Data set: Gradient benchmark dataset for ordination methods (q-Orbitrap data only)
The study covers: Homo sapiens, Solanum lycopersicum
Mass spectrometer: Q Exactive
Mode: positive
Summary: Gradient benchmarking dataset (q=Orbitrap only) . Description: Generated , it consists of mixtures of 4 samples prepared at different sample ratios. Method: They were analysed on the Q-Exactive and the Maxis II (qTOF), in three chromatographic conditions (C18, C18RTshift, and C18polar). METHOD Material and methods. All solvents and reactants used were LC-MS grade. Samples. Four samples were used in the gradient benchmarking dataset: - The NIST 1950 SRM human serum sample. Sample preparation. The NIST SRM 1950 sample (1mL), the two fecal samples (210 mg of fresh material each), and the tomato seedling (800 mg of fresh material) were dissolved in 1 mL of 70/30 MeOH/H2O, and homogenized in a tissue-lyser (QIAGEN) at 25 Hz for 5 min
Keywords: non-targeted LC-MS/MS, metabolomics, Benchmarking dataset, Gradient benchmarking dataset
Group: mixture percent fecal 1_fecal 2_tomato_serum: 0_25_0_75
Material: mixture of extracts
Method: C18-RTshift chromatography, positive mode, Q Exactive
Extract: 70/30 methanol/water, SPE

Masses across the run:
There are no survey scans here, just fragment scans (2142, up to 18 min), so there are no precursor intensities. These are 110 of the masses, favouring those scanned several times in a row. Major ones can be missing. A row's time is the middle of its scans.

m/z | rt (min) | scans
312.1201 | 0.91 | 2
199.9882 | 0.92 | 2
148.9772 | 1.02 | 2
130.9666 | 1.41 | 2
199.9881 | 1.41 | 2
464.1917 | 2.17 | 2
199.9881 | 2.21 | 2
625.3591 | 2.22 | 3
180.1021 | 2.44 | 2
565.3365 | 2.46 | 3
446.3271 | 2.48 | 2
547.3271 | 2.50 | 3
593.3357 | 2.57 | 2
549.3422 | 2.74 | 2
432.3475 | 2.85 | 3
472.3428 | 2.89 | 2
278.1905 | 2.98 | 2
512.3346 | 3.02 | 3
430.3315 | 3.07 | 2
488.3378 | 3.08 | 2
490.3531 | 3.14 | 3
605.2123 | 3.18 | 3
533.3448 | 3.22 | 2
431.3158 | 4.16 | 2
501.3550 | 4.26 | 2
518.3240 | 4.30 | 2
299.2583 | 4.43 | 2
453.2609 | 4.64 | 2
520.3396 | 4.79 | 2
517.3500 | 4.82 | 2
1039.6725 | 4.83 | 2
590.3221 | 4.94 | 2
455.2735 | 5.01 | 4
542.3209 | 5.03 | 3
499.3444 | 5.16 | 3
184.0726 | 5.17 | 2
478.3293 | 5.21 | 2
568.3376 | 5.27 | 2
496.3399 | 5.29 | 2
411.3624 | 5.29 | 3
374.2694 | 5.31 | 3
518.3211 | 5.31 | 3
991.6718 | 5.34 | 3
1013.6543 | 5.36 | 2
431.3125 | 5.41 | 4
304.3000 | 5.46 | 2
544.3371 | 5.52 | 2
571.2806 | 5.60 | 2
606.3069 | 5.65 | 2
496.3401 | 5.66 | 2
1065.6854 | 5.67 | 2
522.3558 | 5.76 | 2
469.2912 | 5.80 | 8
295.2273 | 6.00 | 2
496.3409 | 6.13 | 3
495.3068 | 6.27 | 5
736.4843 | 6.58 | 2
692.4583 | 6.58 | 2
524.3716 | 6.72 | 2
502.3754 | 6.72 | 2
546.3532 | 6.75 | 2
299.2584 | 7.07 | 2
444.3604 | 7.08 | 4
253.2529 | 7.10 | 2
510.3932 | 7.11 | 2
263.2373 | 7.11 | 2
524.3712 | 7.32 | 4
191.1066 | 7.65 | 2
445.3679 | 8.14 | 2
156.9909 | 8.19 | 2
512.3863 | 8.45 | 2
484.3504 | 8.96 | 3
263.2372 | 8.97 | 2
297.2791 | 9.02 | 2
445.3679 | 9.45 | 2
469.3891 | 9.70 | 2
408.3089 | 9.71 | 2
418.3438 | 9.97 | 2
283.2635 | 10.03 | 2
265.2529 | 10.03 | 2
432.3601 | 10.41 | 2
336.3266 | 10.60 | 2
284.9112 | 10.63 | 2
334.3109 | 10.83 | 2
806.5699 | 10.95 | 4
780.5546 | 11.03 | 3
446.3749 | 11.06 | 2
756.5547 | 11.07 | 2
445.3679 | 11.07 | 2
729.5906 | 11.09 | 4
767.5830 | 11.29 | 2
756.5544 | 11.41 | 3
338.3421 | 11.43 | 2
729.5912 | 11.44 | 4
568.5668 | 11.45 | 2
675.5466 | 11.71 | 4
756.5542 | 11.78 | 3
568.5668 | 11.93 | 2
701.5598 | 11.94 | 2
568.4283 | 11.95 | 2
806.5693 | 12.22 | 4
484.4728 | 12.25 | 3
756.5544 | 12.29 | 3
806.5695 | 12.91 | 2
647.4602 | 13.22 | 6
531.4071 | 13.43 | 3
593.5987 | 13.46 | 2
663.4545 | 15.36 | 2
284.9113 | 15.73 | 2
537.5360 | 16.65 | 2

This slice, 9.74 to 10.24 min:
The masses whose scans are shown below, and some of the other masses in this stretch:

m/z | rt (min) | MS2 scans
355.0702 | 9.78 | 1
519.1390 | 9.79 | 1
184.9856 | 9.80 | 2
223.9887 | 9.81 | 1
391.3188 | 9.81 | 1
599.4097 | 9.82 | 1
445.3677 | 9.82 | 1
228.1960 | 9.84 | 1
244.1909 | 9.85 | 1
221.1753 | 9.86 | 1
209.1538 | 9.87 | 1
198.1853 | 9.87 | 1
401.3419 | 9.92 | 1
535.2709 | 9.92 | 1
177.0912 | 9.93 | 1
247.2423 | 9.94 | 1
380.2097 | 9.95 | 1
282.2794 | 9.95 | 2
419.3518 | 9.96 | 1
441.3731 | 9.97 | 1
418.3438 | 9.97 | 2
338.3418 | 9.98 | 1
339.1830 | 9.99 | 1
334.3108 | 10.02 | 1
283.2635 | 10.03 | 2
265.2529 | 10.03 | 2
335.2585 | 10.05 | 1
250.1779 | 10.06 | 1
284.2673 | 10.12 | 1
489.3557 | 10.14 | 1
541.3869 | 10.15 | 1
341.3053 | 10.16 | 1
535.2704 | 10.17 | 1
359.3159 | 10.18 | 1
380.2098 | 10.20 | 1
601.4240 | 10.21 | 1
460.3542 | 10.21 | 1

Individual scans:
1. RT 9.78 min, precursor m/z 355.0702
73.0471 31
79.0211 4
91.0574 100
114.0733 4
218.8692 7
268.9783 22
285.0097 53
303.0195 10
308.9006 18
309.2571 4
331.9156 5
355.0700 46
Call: Reads as siloxane background ion.

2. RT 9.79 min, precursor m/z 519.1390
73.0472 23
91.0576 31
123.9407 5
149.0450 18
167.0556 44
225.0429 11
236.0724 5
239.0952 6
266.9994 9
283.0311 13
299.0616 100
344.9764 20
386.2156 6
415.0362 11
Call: Reads as siloxane background ion.

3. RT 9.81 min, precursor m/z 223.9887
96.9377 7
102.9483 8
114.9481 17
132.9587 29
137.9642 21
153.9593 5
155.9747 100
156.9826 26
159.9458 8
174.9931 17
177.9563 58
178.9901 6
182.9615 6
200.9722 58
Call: Reads as inorganic or metal-containing ion.

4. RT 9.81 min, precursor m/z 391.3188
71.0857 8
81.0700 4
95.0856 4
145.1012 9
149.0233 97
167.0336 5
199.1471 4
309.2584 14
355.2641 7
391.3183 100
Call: Fragments with one fitting formula: 145.1012 C11H13+, 71.0857 C5H11+. Ranked ion formulas (unconfirmed): C23H44NaO3+, score 0.12.

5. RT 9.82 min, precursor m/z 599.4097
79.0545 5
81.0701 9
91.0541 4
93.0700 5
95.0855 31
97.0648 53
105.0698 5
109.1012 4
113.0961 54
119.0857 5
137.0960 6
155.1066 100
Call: Tentative composition C40H55O4+.
Peaks:
  79.0545 = C6H7+
  81.0701 = C6H9+
  91.0541 = C7H7+
  93.0700 = C7H9+
  95.0855 = C7H11+
  97.0648 = C6H9O+
  105.0698 = C8H9+
  109.1012 = C8H13+
  113.0961 = C7H13O+
  119.0857 = C9H11+
  137.0960 = C9H13O+
  155.1066 = C9H15O2+

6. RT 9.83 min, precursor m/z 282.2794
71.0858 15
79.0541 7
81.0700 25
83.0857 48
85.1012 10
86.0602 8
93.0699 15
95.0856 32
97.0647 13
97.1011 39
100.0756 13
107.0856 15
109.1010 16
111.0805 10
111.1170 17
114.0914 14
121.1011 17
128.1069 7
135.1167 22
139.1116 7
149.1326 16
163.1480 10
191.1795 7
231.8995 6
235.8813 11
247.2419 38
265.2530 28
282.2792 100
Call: A weak lead: FA 18:1 amide, C18H35NO, [M+H]+.
Peaks:
  71.0858 = C5H11+
  79.0541 = C6H7+
  81.0700 = C6H9+
  83.0857 = C6H11+
  85.1012 = C6H13+
  86.0602 = C4H8NO+
  93.0699 = C7H9+
  95.0856 = C7H11+
  97.0647 = C6H9O+
  97.1011 = C7H13+
  100.0756 = C5H10NO+
  107.0856 = C8H11+
  109.1010 = C8H13+
  111.0805 = C7H11O+
  111.1170 = C8H15+
  114.0914 = C6H12NO+
  121.1011 = C9H13+
  128.1069 = C7H14NO+
  135.1167 = C10H15+
  139.1116 = C9H15O+
  149.1326 = C11H17+
  247.2419 = C18H31+ (loss of H2O + NH3)
  265.2530 = C18H33O+ (loss of NH3)
  282.2792 = C18H36NO+ (precursor)

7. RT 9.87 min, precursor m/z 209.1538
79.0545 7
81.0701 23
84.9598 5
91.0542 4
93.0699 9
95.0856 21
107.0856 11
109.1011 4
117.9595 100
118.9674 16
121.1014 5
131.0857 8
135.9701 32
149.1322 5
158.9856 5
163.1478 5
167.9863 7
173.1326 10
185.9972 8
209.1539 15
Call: The ion is C13H21O2+. Much of the strong signal is not assigned to this ion.

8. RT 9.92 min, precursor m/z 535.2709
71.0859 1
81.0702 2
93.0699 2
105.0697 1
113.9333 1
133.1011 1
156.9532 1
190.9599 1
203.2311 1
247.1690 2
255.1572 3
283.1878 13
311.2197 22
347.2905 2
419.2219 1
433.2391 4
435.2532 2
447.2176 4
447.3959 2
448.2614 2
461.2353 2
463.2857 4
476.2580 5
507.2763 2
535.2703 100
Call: Precursor loses CO to 507.2763. Fragments with one fitting formula: 133.1011 C10H13+, 105.0697 C8H9+, 93.0699 C7H9+, 81.0702 C6H9+, 71.0859 C5H11+. Ranked ion formulas (unconfirmed): C27H44NaO7S+, score 0.19.

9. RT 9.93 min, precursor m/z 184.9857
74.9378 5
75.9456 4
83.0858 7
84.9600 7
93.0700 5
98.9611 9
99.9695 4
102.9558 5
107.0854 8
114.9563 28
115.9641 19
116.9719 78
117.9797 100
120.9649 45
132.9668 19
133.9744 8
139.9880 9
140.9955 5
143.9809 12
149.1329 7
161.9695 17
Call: Reads as inorganic or metal-containing ion.

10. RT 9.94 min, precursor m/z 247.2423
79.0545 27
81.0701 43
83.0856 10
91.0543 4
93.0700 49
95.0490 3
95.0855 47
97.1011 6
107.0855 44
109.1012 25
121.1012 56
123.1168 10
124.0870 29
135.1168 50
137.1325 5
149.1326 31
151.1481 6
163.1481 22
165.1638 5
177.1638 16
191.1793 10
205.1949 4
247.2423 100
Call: The ion is C18H31+.
Peaks:
  79.0545 = C6H7+
  81.0701 = C6H9+
  83.0856 = C6H11+
  91.0543 = C7H7+
  93.0700 = C7H9+
  95.0855 = C7H11+
  97.1011 = C7H13+
  107.0855 = C8H11+
  109.1012 = C8H13+
  121.1012 = C9H13+
  123.1168 = C9H15+
  135.1168 = C10H15+
  137.1325 = C10H17+
  149.1326 = C11H17+ (loss of C7H14)
  151.1481 = C11H19+ (loss of C7H12)
  163.1481 = C12H19+ (loss of C6H12)
  165.1638 = C12H21+ (loss of C6H10)
  177.1638 = C13H21+ (loss of C5H10)
  191.1793 = C14H23+ (loss of C4H8)
  205.1949 = C15H25+ (loss of C3H6)
  247.2423 = C18H31+ (precursor)

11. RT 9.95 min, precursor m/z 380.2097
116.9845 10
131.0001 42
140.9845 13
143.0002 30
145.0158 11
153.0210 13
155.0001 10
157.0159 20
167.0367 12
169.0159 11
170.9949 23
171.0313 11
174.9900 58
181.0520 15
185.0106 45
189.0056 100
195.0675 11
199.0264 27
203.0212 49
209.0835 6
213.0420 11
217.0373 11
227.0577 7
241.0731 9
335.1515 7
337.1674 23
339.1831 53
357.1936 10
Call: Reads as metal adduct ion.

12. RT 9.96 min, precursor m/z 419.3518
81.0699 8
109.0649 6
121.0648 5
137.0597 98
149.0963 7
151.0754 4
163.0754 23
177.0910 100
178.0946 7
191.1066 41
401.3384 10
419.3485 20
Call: The ion is C27H47O3+. Class: Prenol lipids.
Peaks:
  81.0699 = C6H9+
  109.0649 = C7H9O+
  121.0648 = C8H9O+
  137.0597 = C8H9O2+
  149.0963 = C10H13O+
  151.0754 = C9H11O2+
  163.0754 = C10H11O2+
  177.0910 = C11H13O2+
  191.1066 = C12H15O2+
  419.3485 = C27H47O3+ (precursor)

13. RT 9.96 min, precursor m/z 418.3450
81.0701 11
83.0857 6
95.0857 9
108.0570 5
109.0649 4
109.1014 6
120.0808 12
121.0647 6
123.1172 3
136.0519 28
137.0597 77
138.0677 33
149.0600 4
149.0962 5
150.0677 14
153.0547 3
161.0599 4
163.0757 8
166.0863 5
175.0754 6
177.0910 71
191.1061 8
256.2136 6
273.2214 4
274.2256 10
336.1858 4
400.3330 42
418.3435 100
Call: Precursor loses H2O to 400.3330. Fragments with one fitting formula: 149.0962 C10H13O+, 121.0647 C8H9O+, 120.0808 C8H10N+, 109.1014 C8H13+, 95.0857 C7H11+, 83.0857 C6H11+, 81.0701 C6H9+. Ranked ion formulas (unconfirmed): C23H49NO3P+, score 0.24.

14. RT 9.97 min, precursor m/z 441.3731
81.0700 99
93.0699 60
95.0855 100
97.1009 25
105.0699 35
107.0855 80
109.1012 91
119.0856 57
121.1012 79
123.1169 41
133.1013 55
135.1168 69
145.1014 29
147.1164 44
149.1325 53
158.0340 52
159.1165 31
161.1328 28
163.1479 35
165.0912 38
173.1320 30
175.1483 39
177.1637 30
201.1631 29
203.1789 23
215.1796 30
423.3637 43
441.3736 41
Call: The ion is C30H49O2+. Class: Prenol lipids.
Peaks:
  81.0700 = C6H9+
  93.0699 = C7H9+
  95.0855 = C7H11+
  97.1009 = C7H13+
  105.0699 = C8H9+
  107.0855 = C8H11+
  109.1012 = C8H13+
  119.0856 = C9H11+
  121.1012 = C9H13+
  123.1169 = C9H15+
  133.1013 = C10H13+
  135.1168 = C10H15+
  145.1014 = C11H13+
  147.1164 = C11H15+
  149.1325 = C11H17+
  159.1165 = C12H15+
  161.1328 = C12H17+
  163.1479 = C12H19+
  165.0912 = C10H13O2+
  173.1320 = C13H17+
  175.1483 = C13H19+
  177.1637 = C13H21+
  201.1631 = C15H21+
  203.1789 = C15H23+
  215.1796 = C16H23+
  423.3637 = C30H47O+ (loss of H2O)
  441.3736 = C30H49O2+ (precursor)

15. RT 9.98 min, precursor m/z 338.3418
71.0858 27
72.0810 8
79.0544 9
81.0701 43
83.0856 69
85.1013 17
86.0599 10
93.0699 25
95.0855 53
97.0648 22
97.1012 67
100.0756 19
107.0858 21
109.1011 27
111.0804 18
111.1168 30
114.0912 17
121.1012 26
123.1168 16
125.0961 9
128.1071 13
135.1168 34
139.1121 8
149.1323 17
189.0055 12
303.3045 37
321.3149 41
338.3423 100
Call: Likely formula C22H43NO ([M+H]+, ion C22H44NO+). Class: Fatty Acyls.
Peaks:
  71.0858 = C5H11+
  72.0810 = C4H10N+
  79.0544 = C6H7+
  81.0701 = C6H9+
  83.0856 = C6H11+
  85.1013 = C6H13+
  86.0599 = C4H8NO+
  93.0699 = C7H9+
  95.0855 = C7H11+
  97.0648 = C6H9O+
  97.1012 = C7H13+
  100.0756 = C5H10NO+
  107.0858 = C8H11+
  109.1011 = C8H13+
  111.0804 = C7H11O+
  111.1168 = C8H15+
  114.0912 = C6H12NO+
  121.1012 = C9H13+
  123.1168 = C9H15+
  125.0961 = C8H13O+
  128.1071 = C7H14NO+
  135.1168 = C10H15+
  139.1121 = C9H15O+
  149.1323 = C11H17+
  303.3045 = C22H39+ (loss of H2O + NH3)
  321.3149 = C22H41O+ (loss of NH3)
  338.3423 = C22H44NO+ (precursor)

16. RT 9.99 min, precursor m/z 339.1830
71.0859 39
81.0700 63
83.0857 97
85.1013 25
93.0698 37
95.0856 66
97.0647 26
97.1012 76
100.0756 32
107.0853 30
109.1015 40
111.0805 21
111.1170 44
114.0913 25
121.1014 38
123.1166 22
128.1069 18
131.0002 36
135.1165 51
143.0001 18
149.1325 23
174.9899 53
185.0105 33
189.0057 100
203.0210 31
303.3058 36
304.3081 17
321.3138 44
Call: Fragments with one fitting formula: 149.1325 C11H17+, 135.1165 C10H15+, 128.1069 C7H14NO+, 123.1166 C9H15+, 121.1014 C9H13+, 114.0913 C6H12NO+, 111.1170 C8H15+, 111.0805 C7H11O+, 109.1015 C8H13+, 107.0853 C8H11+, 100.0756 C5H10NO+, 97.1012 C7H13+, 97.0647 C6H9O+, 95.0856 C7H11+, 93.0698 C7H9+, 85.1013 C6H13+, 83.0857 C6H11+, 81.0700 C6H9+, 71.0859 C5H11+.

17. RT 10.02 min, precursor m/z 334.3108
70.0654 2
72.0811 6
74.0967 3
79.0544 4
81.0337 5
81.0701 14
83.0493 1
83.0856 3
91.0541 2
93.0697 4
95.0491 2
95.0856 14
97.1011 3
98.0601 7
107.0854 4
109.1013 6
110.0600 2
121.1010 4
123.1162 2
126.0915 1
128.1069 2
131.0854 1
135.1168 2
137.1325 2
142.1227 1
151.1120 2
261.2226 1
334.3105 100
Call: The ion is C22H40NO+.
Peaks:
  70.0654 = C4H8N+
  72.0811 = C4H10N+
  74.0967 = C4H12N+
  79.0544 = C6H7+
  81.0337 = C5H5O+
  81.0701 = C6H9+
  83.0493 = C5H7O+
  83.0856 = C6H11+
  91.0541 = C7H7+
  93.0697 = C7H9+
  95.0491 = C6H7O+
  95.0856 = C7H11+
  97.1011 = C7H13+
  98.0601 = C5H8NO+
  107.0854 = C8H11+
  109.1013 = C8H13+
  110.0600 = C6H8NO+
  121.1010 = C9H13+
  123.1162 = C9H15+
  126.0915 = C7H12NO+
  128.1069 = C7H14NO+
  131.0854 = C10H11+
  135.1168 = C10H15+
  137.1325 = C10H17+
  142.1227 = C8H16NO+
  151.1120 = C10H15O+
  334.3105 = C22H40NO+ (precursor)

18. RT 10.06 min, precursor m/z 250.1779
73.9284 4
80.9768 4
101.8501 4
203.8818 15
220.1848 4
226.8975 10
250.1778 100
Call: The ion is C13H25NNaO2+. This ion alone may not settle the call.

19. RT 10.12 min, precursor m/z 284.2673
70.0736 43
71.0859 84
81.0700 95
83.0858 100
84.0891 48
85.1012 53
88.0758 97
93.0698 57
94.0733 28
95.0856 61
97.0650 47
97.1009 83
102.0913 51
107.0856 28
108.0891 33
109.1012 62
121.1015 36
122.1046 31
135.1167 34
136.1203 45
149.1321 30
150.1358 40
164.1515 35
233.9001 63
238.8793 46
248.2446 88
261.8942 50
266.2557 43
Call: Tentative composition C18H35O2+. The selected precursor is its M+1 isotope peak.

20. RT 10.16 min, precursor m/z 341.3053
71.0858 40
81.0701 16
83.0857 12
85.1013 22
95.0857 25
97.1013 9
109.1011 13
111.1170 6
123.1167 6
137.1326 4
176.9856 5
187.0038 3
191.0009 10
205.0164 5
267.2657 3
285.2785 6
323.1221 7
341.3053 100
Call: The ion is C21H41O3+.
Peaks:
  71.0858 = C5H11+
  81.0701 = C6H9+
  83.0857 = C6H11+
  85.1013 = C6H13+
  95.0857 = C7H11+
  97.1013 = C7H13+
  109.1011 = C8H13+
  111.1170 = C8H15+
  123.1167 = C9H15+
  137.1326 = C10H17+
  285.2785 = C18H37O2+ (loss of C3H4O)
  341.3053 = C21H41O3+ (precursor)

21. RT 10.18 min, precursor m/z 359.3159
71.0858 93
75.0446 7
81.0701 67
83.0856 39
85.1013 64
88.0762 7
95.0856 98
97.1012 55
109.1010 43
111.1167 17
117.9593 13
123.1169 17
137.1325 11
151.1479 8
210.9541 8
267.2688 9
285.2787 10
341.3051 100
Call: Tentative: MG 18:0 (C21H42O4, [M+H]+). Branching and the place of the chain on the backbone are not determined.
Peaks:
  71.0858 = C5H11+
  75.0446 = C3H7O2+
  81.0701 = C6H9+
  83.0856 = C6H11+
  85.1013 = C6H13+
  95.0856 = C7H11+
  97.1012 = C7H13+
  109.1010 = C8H13+
  111.1167 = C8H15+
  123.1169 = C9H15+
  137.1325 = C10H17+
  151.1479 = C11H19+
  267.2688 = C18H35O+ (loss of C3H8O3)
  285.2787 = C18H37O2+ (loss of C3H6O2)
  341.3051 = C21H41O3+ (loss of H2O)

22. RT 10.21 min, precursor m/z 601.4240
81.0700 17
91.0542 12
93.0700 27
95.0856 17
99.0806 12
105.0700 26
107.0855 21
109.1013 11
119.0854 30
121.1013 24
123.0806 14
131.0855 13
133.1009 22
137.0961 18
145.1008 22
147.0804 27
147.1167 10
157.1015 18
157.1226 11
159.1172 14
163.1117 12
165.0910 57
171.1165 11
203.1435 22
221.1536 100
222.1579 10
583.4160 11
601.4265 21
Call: The ion is C40H57O4+.
Peaks:
  81.0700 = C6H9+
  91.0542 = C7H7+
  93.0700 = C7H9+
  95.0856 = C7H11+
  99.0806 = C6H11O+
  105.0700 = C8H9+
  107.0855 = C8H11+
  109.1013 = C8H13+
  119.0854 = C9H11+
  121.1013 = C9H13+
  123.0806 = C8H11O+
  131.0855 = C10H11+
  133.1009 = C10H13+
  137.0961 = C9H13O+
  145.1008 = C11H13+
  147.0804 = C10H11O+
  147.1167 = C11H15+
  157.1015 = C12H13+
  157.1226 = C9H17O2+
  159.1172 = C12H15+
  163.1117 = C11H15O+
  165.0910 = C10H13O2+
  171.1165 = C13H15+
  203.1435 = C14H19O+
  221.1536 = C14H21O2+
  583.4160 = C40H55O3+ (loss of H2O)
  601.4265 = C40H57O4+ (precursor)

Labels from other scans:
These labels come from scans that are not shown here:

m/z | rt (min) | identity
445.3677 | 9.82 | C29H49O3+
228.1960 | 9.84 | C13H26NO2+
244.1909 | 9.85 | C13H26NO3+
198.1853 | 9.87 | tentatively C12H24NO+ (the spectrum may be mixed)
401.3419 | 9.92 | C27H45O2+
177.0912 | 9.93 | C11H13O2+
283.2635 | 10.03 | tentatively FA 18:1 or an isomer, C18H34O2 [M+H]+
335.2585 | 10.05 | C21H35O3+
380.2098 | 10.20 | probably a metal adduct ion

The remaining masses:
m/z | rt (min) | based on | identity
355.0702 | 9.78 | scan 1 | probably a siloxane background ion
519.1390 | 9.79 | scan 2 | probably a siloxane background ion
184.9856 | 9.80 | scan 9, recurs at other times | probably an inorganic or metal-containing ion (perhaps background, or a peak's tail)
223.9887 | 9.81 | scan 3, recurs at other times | probably an inorganic or metal-containing ion (perhaps background, or a peak's tail)
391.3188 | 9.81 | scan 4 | unknown
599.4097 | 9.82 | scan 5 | tentatively C40H55O4+
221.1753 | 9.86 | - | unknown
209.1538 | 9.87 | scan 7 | probably C13H21O2+ (the spectrum may be mixed)
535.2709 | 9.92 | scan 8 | unknown
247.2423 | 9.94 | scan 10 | C18H31+
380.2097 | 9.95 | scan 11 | probably a metal adduct ion
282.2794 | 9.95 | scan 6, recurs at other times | tentatively FA 18:1 amide, C18H35NO [M+H]+, usually a lab contaminant (perhaps background, or a peak's tail)
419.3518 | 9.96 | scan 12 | C27H47O3+
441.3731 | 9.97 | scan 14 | C30H49O2+
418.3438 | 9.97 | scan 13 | unknown
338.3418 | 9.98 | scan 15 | probably C22H43NO [M+H]+
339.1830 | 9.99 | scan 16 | unknown
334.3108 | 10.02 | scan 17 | C22H40NO+
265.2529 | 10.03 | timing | probably [M+H-H2O]+ of the molecule that gives 283.2635 (tentatively FA 18:1 or an isomer)
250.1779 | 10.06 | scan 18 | probably C13H25NNaO2+
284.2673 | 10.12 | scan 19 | perhaps an isotope peak of C18H35O2+
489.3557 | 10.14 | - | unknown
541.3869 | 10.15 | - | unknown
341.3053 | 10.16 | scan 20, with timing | probably [M+H-H2O]+ of the molecule that gives 359.3159 (tentatively MG 18:0 or an isomer)
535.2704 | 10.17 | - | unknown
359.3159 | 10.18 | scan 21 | tentatively MG 18:0 or an isomer, C21H42O4 [M+H]+
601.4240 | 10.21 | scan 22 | C40H57O4+
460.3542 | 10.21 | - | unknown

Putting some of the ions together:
- At 10.03 min, 2 masses probably come from one molecule, tentatively FA 18:1 or an isomer (C18H34O2): 283.2635 [M+H]+ and 265.2529 [M+H-H2O]+.
- At 10.18 min, 2 masses probably come from one molecule, tentatively MG 18:0 or an isomer (C21H42O4): 359.3159 [M+H]+ and 341.3053 [M+H-H2O]+.